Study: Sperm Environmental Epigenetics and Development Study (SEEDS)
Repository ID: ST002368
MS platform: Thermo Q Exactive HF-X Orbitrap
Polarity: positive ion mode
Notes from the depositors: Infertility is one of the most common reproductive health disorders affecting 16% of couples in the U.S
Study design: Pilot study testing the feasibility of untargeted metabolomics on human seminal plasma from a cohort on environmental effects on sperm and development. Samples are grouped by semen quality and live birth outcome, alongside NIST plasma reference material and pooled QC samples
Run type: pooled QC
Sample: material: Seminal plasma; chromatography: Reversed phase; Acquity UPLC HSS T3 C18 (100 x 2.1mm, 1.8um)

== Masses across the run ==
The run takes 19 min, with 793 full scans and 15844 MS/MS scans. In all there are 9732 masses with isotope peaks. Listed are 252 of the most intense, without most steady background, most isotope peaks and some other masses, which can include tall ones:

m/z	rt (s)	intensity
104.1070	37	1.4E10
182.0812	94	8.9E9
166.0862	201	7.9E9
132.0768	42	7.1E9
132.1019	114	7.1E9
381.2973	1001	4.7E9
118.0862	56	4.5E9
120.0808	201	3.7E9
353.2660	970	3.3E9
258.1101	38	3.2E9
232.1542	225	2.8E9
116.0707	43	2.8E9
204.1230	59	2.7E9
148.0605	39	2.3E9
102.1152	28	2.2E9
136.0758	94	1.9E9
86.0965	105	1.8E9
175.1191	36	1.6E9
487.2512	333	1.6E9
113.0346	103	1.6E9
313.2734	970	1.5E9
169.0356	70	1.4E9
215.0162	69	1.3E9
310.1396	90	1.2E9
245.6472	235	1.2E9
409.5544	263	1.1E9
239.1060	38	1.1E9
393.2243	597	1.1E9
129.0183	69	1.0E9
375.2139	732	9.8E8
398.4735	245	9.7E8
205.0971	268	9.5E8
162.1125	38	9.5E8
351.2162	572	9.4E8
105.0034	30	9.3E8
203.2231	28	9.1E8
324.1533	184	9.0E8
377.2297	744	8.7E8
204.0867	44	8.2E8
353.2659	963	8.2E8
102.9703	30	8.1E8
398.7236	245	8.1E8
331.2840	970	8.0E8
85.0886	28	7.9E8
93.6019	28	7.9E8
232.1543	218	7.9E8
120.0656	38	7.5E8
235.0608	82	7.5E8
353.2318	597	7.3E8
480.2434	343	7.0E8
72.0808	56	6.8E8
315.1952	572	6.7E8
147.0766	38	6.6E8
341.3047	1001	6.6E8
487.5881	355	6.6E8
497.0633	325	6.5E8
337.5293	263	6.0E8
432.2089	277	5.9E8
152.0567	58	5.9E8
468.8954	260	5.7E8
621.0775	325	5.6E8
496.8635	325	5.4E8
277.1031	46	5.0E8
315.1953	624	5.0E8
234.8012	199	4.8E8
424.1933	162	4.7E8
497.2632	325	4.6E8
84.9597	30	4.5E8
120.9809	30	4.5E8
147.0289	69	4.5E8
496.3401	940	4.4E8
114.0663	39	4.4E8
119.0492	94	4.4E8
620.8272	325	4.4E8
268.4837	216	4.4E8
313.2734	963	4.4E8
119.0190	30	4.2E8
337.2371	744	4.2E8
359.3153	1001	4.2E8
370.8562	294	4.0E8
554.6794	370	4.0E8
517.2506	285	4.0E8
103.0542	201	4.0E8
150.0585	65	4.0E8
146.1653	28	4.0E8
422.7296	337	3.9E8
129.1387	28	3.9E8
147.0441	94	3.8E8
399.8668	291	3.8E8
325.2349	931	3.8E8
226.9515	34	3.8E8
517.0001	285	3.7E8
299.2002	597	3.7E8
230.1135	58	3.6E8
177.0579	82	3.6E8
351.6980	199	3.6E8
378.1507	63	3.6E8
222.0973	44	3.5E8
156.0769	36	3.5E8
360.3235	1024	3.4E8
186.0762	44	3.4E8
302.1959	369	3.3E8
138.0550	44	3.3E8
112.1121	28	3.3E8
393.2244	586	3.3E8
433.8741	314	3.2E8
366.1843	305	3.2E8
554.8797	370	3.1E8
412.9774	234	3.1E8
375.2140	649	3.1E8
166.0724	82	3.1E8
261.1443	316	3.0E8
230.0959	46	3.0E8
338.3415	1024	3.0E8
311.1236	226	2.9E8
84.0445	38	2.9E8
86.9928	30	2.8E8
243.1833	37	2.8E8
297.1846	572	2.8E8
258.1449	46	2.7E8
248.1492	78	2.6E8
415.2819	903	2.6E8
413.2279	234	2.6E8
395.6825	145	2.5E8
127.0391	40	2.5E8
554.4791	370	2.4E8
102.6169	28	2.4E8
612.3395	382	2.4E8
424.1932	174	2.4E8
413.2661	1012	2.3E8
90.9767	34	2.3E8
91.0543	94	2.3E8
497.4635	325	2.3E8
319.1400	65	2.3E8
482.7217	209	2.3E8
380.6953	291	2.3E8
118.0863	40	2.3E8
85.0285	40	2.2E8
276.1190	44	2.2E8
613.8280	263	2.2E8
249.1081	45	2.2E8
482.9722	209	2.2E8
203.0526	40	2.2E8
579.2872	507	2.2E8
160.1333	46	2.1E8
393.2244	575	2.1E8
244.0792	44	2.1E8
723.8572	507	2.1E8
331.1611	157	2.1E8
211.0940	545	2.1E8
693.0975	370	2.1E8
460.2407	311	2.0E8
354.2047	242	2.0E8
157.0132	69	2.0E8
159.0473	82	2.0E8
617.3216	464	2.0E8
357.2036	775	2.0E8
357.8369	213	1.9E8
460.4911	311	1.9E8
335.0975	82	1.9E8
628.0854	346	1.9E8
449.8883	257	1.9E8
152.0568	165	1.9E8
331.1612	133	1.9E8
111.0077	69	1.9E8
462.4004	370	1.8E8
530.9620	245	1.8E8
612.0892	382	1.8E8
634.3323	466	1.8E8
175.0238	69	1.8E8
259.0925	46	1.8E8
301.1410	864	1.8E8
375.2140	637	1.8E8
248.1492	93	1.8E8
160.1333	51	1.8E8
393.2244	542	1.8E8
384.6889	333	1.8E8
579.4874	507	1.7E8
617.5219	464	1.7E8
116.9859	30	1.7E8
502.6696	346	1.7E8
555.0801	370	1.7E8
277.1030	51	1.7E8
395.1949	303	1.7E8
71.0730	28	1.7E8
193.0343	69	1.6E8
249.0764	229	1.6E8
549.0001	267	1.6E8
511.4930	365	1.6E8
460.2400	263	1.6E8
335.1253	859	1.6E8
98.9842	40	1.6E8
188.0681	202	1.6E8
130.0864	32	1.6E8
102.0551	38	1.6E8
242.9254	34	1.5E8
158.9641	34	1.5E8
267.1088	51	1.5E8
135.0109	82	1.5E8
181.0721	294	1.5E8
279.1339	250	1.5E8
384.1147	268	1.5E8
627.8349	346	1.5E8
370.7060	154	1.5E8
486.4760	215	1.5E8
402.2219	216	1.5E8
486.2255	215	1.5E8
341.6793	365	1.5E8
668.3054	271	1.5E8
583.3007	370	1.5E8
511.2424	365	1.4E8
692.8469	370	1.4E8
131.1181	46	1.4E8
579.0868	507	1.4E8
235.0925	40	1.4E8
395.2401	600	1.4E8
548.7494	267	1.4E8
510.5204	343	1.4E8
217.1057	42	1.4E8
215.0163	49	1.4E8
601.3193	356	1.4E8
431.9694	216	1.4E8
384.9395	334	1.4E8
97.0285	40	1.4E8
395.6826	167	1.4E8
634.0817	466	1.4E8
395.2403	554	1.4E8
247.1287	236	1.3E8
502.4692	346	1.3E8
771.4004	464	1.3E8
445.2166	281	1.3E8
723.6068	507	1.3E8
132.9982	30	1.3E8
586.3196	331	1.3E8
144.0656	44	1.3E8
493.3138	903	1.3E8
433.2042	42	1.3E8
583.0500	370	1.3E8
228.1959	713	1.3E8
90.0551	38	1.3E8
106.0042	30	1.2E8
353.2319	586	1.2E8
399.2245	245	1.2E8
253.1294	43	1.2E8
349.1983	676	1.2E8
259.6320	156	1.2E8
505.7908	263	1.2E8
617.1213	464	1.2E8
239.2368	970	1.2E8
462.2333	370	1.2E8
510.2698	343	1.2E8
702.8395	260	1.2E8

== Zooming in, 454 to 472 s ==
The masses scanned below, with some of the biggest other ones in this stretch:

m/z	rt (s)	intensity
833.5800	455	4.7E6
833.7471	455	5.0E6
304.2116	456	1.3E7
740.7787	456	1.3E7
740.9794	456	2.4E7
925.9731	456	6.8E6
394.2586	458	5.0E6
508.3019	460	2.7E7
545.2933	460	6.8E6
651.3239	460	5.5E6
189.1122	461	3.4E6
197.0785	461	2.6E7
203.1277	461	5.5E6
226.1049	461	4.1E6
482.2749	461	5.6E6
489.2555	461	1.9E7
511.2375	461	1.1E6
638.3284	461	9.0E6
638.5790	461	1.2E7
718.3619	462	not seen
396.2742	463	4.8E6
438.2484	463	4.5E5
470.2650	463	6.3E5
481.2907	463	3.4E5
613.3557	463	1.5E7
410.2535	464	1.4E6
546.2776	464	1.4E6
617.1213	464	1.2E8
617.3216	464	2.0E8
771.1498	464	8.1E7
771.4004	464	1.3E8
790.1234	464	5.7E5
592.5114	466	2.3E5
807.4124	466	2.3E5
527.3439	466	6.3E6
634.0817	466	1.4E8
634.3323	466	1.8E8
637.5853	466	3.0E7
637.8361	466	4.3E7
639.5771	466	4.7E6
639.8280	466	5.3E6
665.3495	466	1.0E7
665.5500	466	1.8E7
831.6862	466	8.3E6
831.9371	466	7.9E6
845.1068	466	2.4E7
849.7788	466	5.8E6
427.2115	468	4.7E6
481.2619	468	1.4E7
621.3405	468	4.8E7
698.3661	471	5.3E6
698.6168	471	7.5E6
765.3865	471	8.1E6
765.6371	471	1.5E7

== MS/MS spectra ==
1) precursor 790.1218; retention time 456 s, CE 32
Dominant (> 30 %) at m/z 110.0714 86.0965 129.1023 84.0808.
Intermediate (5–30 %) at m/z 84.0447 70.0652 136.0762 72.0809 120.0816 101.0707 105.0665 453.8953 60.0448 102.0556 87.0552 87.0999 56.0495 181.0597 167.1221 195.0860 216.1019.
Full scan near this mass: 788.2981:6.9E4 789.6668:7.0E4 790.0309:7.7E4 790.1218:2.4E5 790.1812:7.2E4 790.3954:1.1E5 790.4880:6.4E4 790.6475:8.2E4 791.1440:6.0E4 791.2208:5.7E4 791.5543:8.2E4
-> Small ions: 136.0762 C8H10NO+, 129.1023 C6H13N2O+, 110.0714 C5H8N3+, 105.0665 C3H9N2O2+, 102.0556 C4H8NO2+, 101.0707 C4H9N2O+, 87.0552 C3H7N2O+, 86.0965 C5H12N+, 84.0808 C5H10N+, 84.0447 C4H6NO+, 72.0809 C4H10N+, 70.0652 C4H8N+, 60.0448 C2H6NO+, 56.0495 C3H6N+. Often a marker: 136.0762 (tyrosine immonium), 110.0714 (histidine immonium), 86.0965 (leucine or isoleucine immonium); isomers are possible. The spectrum may be mixed.

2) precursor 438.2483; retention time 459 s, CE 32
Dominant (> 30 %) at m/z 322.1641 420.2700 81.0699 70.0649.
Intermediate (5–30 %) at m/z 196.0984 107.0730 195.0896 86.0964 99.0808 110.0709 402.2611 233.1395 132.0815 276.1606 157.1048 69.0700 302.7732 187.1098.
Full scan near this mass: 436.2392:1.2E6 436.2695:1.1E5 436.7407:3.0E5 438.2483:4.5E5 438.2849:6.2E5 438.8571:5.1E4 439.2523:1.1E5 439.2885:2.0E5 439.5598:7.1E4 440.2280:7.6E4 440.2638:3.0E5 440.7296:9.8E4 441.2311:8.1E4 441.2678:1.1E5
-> Best ion formula, uncertain: C23H36NO7+. The spectrum may be mixed.
Peak formulas, by exact mass: 69.0700 = C5H9+; 70.0649 = C4H8N+; 81.0699 = C6H9+; 86.0964 = C5H12N+; 99.0808 = C6H11O+; 107.0730 = C7H9N+•; 132.0815 = C9H10N+; 195.0896 = C10H13NO3+•; 276.1606 = C16H22NO3+ (loss of C7H14O4); 322.1641 = C17H24NO5+ (loss of C6H12O2)

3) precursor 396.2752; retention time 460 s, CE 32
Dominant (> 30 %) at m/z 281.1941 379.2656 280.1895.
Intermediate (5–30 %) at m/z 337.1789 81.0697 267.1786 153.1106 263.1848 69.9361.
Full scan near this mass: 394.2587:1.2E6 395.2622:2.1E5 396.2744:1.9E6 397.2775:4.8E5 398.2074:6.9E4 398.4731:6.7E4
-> Best ion formula, uncertain: C22H38NO5+. A better scan would help confirm this. Some main peaks are unassigned, so the spectrum may be mixed.

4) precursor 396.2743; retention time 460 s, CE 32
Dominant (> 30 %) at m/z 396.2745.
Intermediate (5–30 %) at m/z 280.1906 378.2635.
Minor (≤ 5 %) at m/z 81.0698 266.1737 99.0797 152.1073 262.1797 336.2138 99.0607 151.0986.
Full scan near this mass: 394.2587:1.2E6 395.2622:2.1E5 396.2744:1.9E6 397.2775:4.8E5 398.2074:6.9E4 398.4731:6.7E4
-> Best ion formula, uncertain: C22H38NO5+.
Peak formulas, by exact mass: 81.0698 = C6H9+; 99.0797 = C6H11O+; 152.1073 = C9H14NO+; 262.1797 = C16H24NO2+ (loss of C6H14O3); 280.1906 = C16H26NO3+ (loss of C6H12O2); 378.2635 = C22H36NO4+ (loss of H2O); 396.2745 = C22H38NO5+ precursor

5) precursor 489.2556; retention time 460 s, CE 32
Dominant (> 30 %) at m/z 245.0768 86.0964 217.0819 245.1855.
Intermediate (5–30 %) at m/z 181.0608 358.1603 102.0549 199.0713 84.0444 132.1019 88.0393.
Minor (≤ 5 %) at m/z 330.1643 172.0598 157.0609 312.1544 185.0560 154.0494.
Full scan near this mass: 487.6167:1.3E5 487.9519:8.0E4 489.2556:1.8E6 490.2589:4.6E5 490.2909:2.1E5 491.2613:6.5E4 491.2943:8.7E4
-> Ion C21H37N4O9+, likely [M+H]+ of C21H36N4O9; structure open. Likely class: Polypeptides.
Peak formulas, by exact mass: 84.0444 = C4H6NO+; 86.0964 = C5H12N+; 88.0393 = C3H6NO2+; 102.0549 = C4H8NO2+; 132.1019 = C6H14NO2+; 181.0608 = C8H9N2O3+; 199.0713 = C8H11N2O4+; 217.0819 = C8H13N2O5+; 245.0768 = C9H13N2O6+; 245.1855 = C12H25N2O3+; 358.1603 = C15H24N3O7+ (loss of C6H13NO2)

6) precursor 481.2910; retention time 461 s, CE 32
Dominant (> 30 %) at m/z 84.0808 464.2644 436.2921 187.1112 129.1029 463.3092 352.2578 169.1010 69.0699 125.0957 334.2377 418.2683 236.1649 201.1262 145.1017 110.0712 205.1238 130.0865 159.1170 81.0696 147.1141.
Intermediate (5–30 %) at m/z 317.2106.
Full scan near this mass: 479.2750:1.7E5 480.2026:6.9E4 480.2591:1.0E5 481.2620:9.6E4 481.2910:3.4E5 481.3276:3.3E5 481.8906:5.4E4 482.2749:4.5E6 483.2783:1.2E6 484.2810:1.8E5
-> Best ion formula, uncertain: C25H41N2O7+. A better scan would help confirm this. The spectrum may be mixed.
Peak formulas, by exact mass: 69.0699 = C5H9+; 81.0696 = C6H9+; 84.0808 = C5H10N+; 125.0957 = C8H13O+; 129.1029 = C6H13N2O+; 130.0865 = C6H12NO2+; 145.1017 = C11H13+; 159.1170 = C12H15+; 169.1010 = C13H13+; 187.1112 = C13H15O+; 236.1649 = C14H22NO2+; 317.2106 = C20H29O3+ (loss of C5H12N2O4); 334.2377 = C20H32NO3+ (loss of C5H9NO4); 436.2921 = C24H40N2O5+•; 464.2644 = C25H38NO7+ (loss of NH3)

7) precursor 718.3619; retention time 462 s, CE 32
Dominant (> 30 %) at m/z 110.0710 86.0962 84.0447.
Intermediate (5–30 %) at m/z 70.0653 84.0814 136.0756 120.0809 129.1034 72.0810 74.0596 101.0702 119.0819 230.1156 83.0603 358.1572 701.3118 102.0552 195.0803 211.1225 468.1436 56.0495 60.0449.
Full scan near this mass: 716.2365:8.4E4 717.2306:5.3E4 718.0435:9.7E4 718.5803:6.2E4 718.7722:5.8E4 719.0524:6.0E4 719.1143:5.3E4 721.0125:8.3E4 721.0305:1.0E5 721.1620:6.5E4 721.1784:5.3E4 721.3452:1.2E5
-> Ion C30H52N7O13+, likely [M+H]+ of C30H51N7O13; structure open. A better scan would help confirm this.
Peak formulas, by exact mass: 56.0495 = C3H6N+; 60.0449 = C2H6NO+; 70.0653 = C4H8N+; 72.0810 = C4H10N+; 74.0596 = C3H8NO+; 83.0603 = C4H7N2+; 84.0447 = C4H6NO+; 84.0814 = C5H10N+; 86.0962 = C5H12N+; 101.0702 = C4H9N2O+; 102.0552 = C4H8NO2+; 110.0710 = C5H8N3+; 119.0819 = C4H11N2O2+; 120.0809 = C8H10N+; 136.0756 = C8H10NO+; 195.0803 = C14H11O+; 211.1225 = C14H15N2+; 230.1156 = C10H12N7+; 358.1572 = C10H24N5O9+

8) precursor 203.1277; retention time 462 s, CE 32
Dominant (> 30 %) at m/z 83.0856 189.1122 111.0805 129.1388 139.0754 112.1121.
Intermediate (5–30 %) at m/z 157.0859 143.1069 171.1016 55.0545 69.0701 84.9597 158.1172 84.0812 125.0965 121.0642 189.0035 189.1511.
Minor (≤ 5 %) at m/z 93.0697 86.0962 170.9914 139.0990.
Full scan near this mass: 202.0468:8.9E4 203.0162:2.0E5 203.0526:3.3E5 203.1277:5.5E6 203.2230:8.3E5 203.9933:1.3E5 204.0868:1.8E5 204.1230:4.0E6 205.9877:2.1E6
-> Ion C10H19O4+, likely [M+H]+ of C10H18O4; structure open.
Peak formulas, by exact mass: 55.0545 = C4H7+ (loss of C6H12O4); 69.0701 = C5H9+ (loss of C5H10O4); 83.0856 = C6H11+ (loss of C4H8O4); 93.0697 = C7H9+; 111.0805 = C7H11O+ (loss of C3H8O3); 121.0642 = C8H9O+; 125.0965 = C8H13O+ (loss of C2H6O3); 139.0754 = C8H11O2+; 143.1069 = C8H15O2+ (loss of C2H4O2); 157.0859 = C8H13O3+ (loss of C2H6O); 171.1016 = C9H15O3+ (loss of CH4O); 189.1122 = C9H17O4+ (loss of CH2)

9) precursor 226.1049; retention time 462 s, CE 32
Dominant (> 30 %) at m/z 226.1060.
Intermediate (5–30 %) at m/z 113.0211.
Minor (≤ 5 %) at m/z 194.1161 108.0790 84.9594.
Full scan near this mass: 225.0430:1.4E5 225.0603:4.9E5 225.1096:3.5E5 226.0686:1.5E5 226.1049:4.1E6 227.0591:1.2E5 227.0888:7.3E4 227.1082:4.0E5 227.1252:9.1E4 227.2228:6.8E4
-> Ion C9H17NNaO4+, likely [M+Na]+ of C9H17NO4; structure open. Likely class: Carboxylic acids and derivatives.
Peak formulas, by exact mass: 108.0790 = C5H11NNa+ (loss of C4H6O4); 113.0211 = C3H6NaO3+ (loss of C6H11NO); 226.1060 = C9H17NNaO4+ precursor
Possible structures for C9H17NO4 [M+Na]+ (probability): N-Lactoyl-leucine (N-Lac-Leu), CC(C)CC(NC(=O)C(C)O)C(=O)O (0.15); something else (0.85)

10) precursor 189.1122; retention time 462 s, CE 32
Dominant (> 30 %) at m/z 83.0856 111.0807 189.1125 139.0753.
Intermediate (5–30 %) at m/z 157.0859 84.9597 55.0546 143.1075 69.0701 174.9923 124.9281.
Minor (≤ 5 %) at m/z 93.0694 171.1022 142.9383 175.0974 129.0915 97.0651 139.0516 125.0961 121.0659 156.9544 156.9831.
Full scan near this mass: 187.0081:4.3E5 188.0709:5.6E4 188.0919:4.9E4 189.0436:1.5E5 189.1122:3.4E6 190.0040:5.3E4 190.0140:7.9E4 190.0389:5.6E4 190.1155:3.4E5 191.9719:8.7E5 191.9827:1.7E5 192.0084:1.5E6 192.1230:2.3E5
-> Appears at about the same time as scan 8, whose fragments include this mass, so it may be a piece formed before the scan. Going by this scan only: The ion is C9H17O4+. May be an in-source fragment.
Peak formulas, by exact mass: 55.0546 = C4H7+ (loss of C5H10O4); 69.0701 = C5H9+ (loss of C4H8O4); 83.0856 = C6H11+ (loss of C3H6O4); 93.0694 = C7H9+; 111.0807 = C7H11O+ (loss of C2H6O3); 139.0753 = C8H11O2+; 143.1075 = C8H15O2+ (loss of CH2O2); 157.0859 = C8H13O3+ (loss of CH4O); 171.1022 = C9H15O3+ (loss of H2O); 189.1125 = C9H17O4+ precursor

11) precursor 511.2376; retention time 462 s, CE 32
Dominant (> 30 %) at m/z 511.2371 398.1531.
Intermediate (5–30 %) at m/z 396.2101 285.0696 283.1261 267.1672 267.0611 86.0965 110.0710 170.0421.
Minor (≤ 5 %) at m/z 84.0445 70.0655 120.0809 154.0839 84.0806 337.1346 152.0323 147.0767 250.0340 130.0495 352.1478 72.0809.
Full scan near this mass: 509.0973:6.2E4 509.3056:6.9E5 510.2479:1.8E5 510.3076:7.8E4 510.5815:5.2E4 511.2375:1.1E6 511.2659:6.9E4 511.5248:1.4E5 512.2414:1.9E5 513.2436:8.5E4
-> Elutes with scan 5, and together they fit one molecule, C21H36N4O9, as [M+H]+ there and [M+Na]+ here. So this ion is probably C21H36N4NaO9+.
Peak formulas, by exact mass: 70.0655 = C4H8N+; 72.0809 = C4H10N+; 84.0445 = C4H6NO+; 84.0806 = C5H10N+; 86.0965 = C5H12N+; 110.0710 = C5H8N3+; 120.0809 = C8H10N+; 130.0495 = C5H8NO3+; 147.0767 = C5H11N2O3+; 152.0323 = C5H7NNaO3+; 154.0839 = C6H13NNaO2+; 170.0421 = C5H9NNaO4+; 250.0340 = C11H8NO6+; 267.0611 = C11H11N2O6+; 285.0696 = C9H14N2NaO7+; 352.1478 = C14H23N3NaO6+ (loss of C7H13NO3); 396.2101 = C17H31N3NaO6+ (loss of C4H5NO3); 398.1531 = C15H25N3NaO8+ (loss of C6H11NO); 511.2371 = C21H36N4NaO9+ precursor

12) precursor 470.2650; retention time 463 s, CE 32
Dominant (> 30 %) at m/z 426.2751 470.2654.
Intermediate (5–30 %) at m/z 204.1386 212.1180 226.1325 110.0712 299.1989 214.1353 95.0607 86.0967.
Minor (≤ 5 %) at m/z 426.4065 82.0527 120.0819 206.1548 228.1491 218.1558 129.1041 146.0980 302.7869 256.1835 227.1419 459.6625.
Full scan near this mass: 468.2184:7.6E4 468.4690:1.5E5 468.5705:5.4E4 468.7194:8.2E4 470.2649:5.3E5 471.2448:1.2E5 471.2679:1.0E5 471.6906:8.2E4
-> Best ion formula, uncertain: C26H36N3O5+.
Peak formulas, by exact mass: 86.0967 = C5H12N+; 95.0607 = C5H7N2+; 110.0712 = C5H8N3+; 204.1386 = C13H18NO+; 212.1180 = C13H14N3+; 426.2751 = C25H36N3O3+ (loss of CO2); 470.2654 = C26H36N3O5+ precursor

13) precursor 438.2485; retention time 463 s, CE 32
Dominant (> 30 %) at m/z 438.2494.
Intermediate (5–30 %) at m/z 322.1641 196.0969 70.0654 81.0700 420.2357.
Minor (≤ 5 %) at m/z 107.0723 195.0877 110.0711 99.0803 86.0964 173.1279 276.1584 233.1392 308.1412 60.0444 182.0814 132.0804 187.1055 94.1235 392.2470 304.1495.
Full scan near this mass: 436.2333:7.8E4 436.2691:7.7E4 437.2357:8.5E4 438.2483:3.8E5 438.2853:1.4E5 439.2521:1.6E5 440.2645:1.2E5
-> Best ion formula, uncertain: C23H36NO7+.
Peak formulas, by exact mass: 60.0444 = C2H6NO+; 70.0654 = C4H8N+; 81.0700 = C6H9+; 86.0964 = C5H12N+; 99.0803 = C6H11O+; 107.0723 = C7H9N+•; 132.0804 = C9H10N+; 182.0814 = C9H12NO3+; 196.0969 = C10H14NO3+; 233.1392 = C11H21O5+; 322.1641 = C17H24NO5+ (loss of C6H12O2); 438.2494 = C23H36NO7+ precursor

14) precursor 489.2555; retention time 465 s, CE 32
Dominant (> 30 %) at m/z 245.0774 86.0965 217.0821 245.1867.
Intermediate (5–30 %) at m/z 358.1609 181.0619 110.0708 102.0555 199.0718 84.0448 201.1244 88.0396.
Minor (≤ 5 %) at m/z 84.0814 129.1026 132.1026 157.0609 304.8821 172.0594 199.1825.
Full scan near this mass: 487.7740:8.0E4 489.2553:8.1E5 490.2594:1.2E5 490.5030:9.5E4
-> Ion C21H37N4O9+, likely [M+H]+ of C21H36N4O9; structure open. Likely class: Polypeptides.
Peak formulas, by exact mass: 84.0448 = C4H6NO+; 84.0814 = C5H10N+; 86.0965 = C5H12N+; 88.0396 = C3H6NO2+; 102.0555 = C4H8NO2+; 110.0708 = C5H8N3+; 181.0619 = C8H9N2O3+; 199.0718 = C8H11N2O4+; 201.1244 = C9H17N2O3+; 217.0821 = C8H13N2O5+; 245.0774 = C9H13N2O6+; 245.1867 = C12H25N2O3+; 358.1609 = C15H24N3O7+ (loss of C6H13NO2)

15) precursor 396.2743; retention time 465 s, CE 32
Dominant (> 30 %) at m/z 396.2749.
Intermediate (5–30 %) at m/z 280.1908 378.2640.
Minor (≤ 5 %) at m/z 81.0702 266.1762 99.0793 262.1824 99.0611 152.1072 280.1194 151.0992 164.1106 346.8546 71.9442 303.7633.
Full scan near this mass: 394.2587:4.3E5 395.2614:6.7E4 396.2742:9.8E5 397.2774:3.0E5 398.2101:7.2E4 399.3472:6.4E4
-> Best ion formula, uncertain: C22H38NO5+.
Peak formulas, by exact mass: 81.0702 = C6H9+; 152.1072 = C9H14NO+; 266.1762 = C15H24NO3+ (loss of C7H14O2); 280.1908 = C16H26NO3+ (loss of C6H12O2); 378.2640 = C22H36NO4+ (loss of H2O); 396.2749 = C22H38NO5+ precursor

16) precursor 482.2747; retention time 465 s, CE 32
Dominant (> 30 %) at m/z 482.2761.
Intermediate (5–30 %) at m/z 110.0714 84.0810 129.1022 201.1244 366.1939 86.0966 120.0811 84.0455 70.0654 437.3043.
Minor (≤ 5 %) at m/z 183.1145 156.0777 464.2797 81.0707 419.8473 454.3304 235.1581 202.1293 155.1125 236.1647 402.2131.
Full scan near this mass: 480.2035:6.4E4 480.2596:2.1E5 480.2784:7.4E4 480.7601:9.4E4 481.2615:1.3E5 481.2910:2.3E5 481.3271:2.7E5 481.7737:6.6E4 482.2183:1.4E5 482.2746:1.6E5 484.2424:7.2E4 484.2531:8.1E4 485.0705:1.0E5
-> The ion is C25H40NO8+. A better scan would help confirm this. The spectrum may be mixed.

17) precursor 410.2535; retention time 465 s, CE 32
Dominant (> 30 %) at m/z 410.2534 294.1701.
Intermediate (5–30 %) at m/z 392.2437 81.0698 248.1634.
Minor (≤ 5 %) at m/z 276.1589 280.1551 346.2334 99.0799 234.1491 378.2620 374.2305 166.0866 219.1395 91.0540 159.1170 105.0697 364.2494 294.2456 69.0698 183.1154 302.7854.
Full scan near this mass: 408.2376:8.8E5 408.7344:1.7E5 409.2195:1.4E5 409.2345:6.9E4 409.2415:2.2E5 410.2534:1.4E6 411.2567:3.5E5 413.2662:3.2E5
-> The ion is C22H36NO6+.
Peak formulas, by exact mass: 81.0698 = C6H9+; 91.0540 = C7H7+; 99.0799 = C6H11O+; 105.0697 = C8H9+; 159.1170 = C12H15+; 166.0866 = C9H12NO2+; 234.1491 = C14H20NO2+ (loss of C8H16O4); 276.1589 = C16H22NO3+ (loss of C6H14O3); 280.1551 = C15H22NO4+ (loss of C7H14O2); 294.1701 = C16H24NO4+ (loss of C6H12O2); 392.2437 = C22H34NO5+ (loss of H2O); 410.2534 = C22H36NO6+ precursor

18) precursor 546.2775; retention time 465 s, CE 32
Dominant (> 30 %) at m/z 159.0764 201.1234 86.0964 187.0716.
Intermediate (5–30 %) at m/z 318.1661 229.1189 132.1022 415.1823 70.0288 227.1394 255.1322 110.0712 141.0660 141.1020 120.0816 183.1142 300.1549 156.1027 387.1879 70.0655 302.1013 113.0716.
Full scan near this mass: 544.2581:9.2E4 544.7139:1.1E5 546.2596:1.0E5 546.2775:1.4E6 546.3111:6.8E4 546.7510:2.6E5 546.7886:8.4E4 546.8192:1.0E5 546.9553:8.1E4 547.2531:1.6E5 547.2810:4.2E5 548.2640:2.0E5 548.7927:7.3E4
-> Ion C23H40N5O10+, likely [M+H]+ of C23H39N5O10; structure open.
Peak formulas, by exact mass: 70.0288 = C3H4NO+; 70.0655 = C4H8N+; 86.0964 = C5H12N+; 110.0712 = C5H8N3+; 113.0716 = C5H9N2O+; 120.0816 = C8H10N+; 132.1022 = C6H14NO2+; 141.0660 = C6H9N2O2+; 141.1020 = C7H13N2O+; 156.1027 = C8H14NO2+; 159.0764 = C6H11N2O3+; 187.0716 = C7H11N2O4+; 201.1234 = C9H17N2O3+; 227.1394 = C11H19N2O3+; 229.1189 = C10H17N2O4+; 300.1549 = C13H22N3O5+; 318.1661 = C13H24N3O6+; 387.1879 = C16H27N4O7+ (loss of C7H13NO3); 415.1823 = C17H27N4O8+ (loss of C6H13NO2)

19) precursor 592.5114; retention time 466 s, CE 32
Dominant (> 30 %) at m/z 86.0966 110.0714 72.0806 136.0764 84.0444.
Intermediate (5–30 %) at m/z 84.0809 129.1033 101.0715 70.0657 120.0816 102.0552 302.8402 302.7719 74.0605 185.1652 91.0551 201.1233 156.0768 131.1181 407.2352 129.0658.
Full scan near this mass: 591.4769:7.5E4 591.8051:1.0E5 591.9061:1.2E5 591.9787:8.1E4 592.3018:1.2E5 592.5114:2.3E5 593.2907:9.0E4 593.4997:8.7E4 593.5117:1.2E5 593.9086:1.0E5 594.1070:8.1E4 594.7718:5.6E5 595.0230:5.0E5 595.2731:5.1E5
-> Small ions: 156.0768 C6H10N3O2+, 136.0764 C8H10NO+, 131.1181 C6H15N2O+, 129.0658 C5H9N2O2+, 110.0714 C5H8N3+, 102.0552 C4H8NO2+, 101.0715 C4H9N2O+, 86.0966 C5H12N+, 84.0809 C5H10N+, 84.0444 C4H6NO+, 74.0605 C3H8NO+, 72.0806 C4H10N+, 70.0657 C4H8N+. Often a marker: 136.0764 (tyrosine immonium), 110.0714 (histidine immonium), 86.0966 (leucine or isoleucine immonium); isomers are possible. The spectrum may be mixed.

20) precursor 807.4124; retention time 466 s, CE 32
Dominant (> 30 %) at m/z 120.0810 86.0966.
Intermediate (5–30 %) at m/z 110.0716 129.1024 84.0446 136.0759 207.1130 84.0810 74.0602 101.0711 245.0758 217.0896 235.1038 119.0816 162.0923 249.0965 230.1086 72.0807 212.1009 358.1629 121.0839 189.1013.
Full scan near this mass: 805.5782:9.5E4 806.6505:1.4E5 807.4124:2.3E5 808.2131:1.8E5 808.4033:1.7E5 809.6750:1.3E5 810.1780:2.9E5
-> Small ions: 136.0759 C8H10NO+, 129.1024 C6H13N2O+, 120.0810 C8H10N+, 119.0816 C4H11N2O2+, 110.0716 C5H8N3+, 101.0711 C4H9N2O+, 86.0966 C5H12N+, 84.0810 C5H10N+, 84.0446 C4H6NO+, 74.0602 C3H8NO+, 72.0807 C4H10N+. Often a marker: 136.0759 (tyrosine immonium), 120.0810 (phenylalanine immonium), 110.0716 (histidine immonium); isomers are possible.

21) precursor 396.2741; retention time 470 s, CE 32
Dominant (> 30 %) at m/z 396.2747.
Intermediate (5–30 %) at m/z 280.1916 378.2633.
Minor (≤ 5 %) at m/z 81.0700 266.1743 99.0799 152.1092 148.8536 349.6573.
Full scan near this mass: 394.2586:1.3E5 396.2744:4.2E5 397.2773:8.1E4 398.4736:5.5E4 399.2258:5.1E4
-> Best ion formula, uncertain: C22H38NO5+.
Peak formulas, by exact mass: 81.0700 = C6H9+; 99.0799 = C6H11O+; 266.1743 = C15H24NO3+ (loss of C7H14O2); 280.1916 = C16H26NO3+ (loss of C6H12O2); 378.2633 = C22H36NO4+ (loss of H2O); 396.2747 = C22H38NO5+ precursor

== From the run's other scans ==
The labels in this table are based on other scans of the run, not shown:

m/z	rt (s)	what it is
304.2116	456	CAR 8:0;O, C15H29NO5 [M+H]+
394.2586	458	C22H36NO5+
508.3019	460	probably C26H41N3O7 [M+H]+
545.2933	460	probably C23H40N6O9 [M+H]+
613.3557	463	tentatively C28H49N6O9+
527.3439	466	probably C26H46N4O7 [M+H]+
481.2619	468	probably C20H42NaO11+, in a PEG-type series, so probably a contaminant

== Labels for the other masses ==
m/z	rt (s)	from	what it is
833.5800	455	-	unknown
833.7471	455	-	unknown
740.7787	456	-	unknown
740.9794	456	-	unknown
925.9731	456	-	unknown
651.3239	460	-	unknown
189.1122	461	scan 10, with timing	C9H17O4+, probably an in-source fragment of the molecule that gives 203.1277 (C10H18O4)
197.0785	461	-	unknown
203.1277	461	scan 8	probably C10H18O4 [M+H]+
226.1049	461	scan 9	probably C9H17NO4 [M+Na]+
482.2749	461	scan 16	probably C25H40NO8+ (the spectrum may be mixed)
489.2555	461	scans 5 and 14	probably C21H36N4O9 [M+H]+
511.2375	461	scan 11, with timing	probably [M+Na]+ of the molecule that gives 489.2555 (C21H36N4O9)
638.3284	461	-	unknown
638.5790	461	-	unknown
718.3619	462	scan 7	probably C30H51N7O13 [M+H]+ (not in the survey scan, so doubtful)
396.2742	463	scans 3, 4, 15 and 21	tentatively C22H38NO5+ (the spectrum may be mixed)
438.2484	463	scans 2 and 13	tentatively C23H36NO7+ (the spectrum may be mixed)
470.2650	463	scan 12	tentatively C26H36N3O5+
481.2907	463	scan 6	tentatively C25H41N2O7+ (the spectrum may be mixed)
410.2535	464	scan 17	C22H36NO6+
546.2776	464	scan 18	probably C23H39N5O10 [M+H]+
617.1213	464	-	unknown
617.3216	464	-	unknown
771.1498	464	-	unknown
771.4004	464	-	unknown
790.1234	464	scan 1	unknown
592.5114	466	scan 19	unknown
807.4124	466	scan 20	unknown
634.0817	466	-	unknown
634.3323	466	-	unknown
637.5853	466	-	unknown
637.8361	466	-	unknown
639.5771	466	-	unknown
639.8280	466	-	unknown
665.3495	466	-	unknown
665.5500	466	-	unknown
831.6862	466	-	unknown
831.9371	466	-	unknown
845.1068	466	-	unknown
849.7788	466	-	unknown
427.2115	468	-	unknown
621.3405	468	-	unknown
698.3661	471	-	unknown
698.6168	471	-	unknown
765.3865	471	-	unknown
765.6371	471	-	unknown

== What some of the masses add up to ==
- At 461 s, 2 masses probably come from one molecule, C21H36N4O9: 489.2555 [M+H]+ and 511.2375 [M+Na]+.
- At 461 s, 2 masses probably come from one molecule, C10H18O4: 203.1277 [M+H]+ and 189.1122 fragment.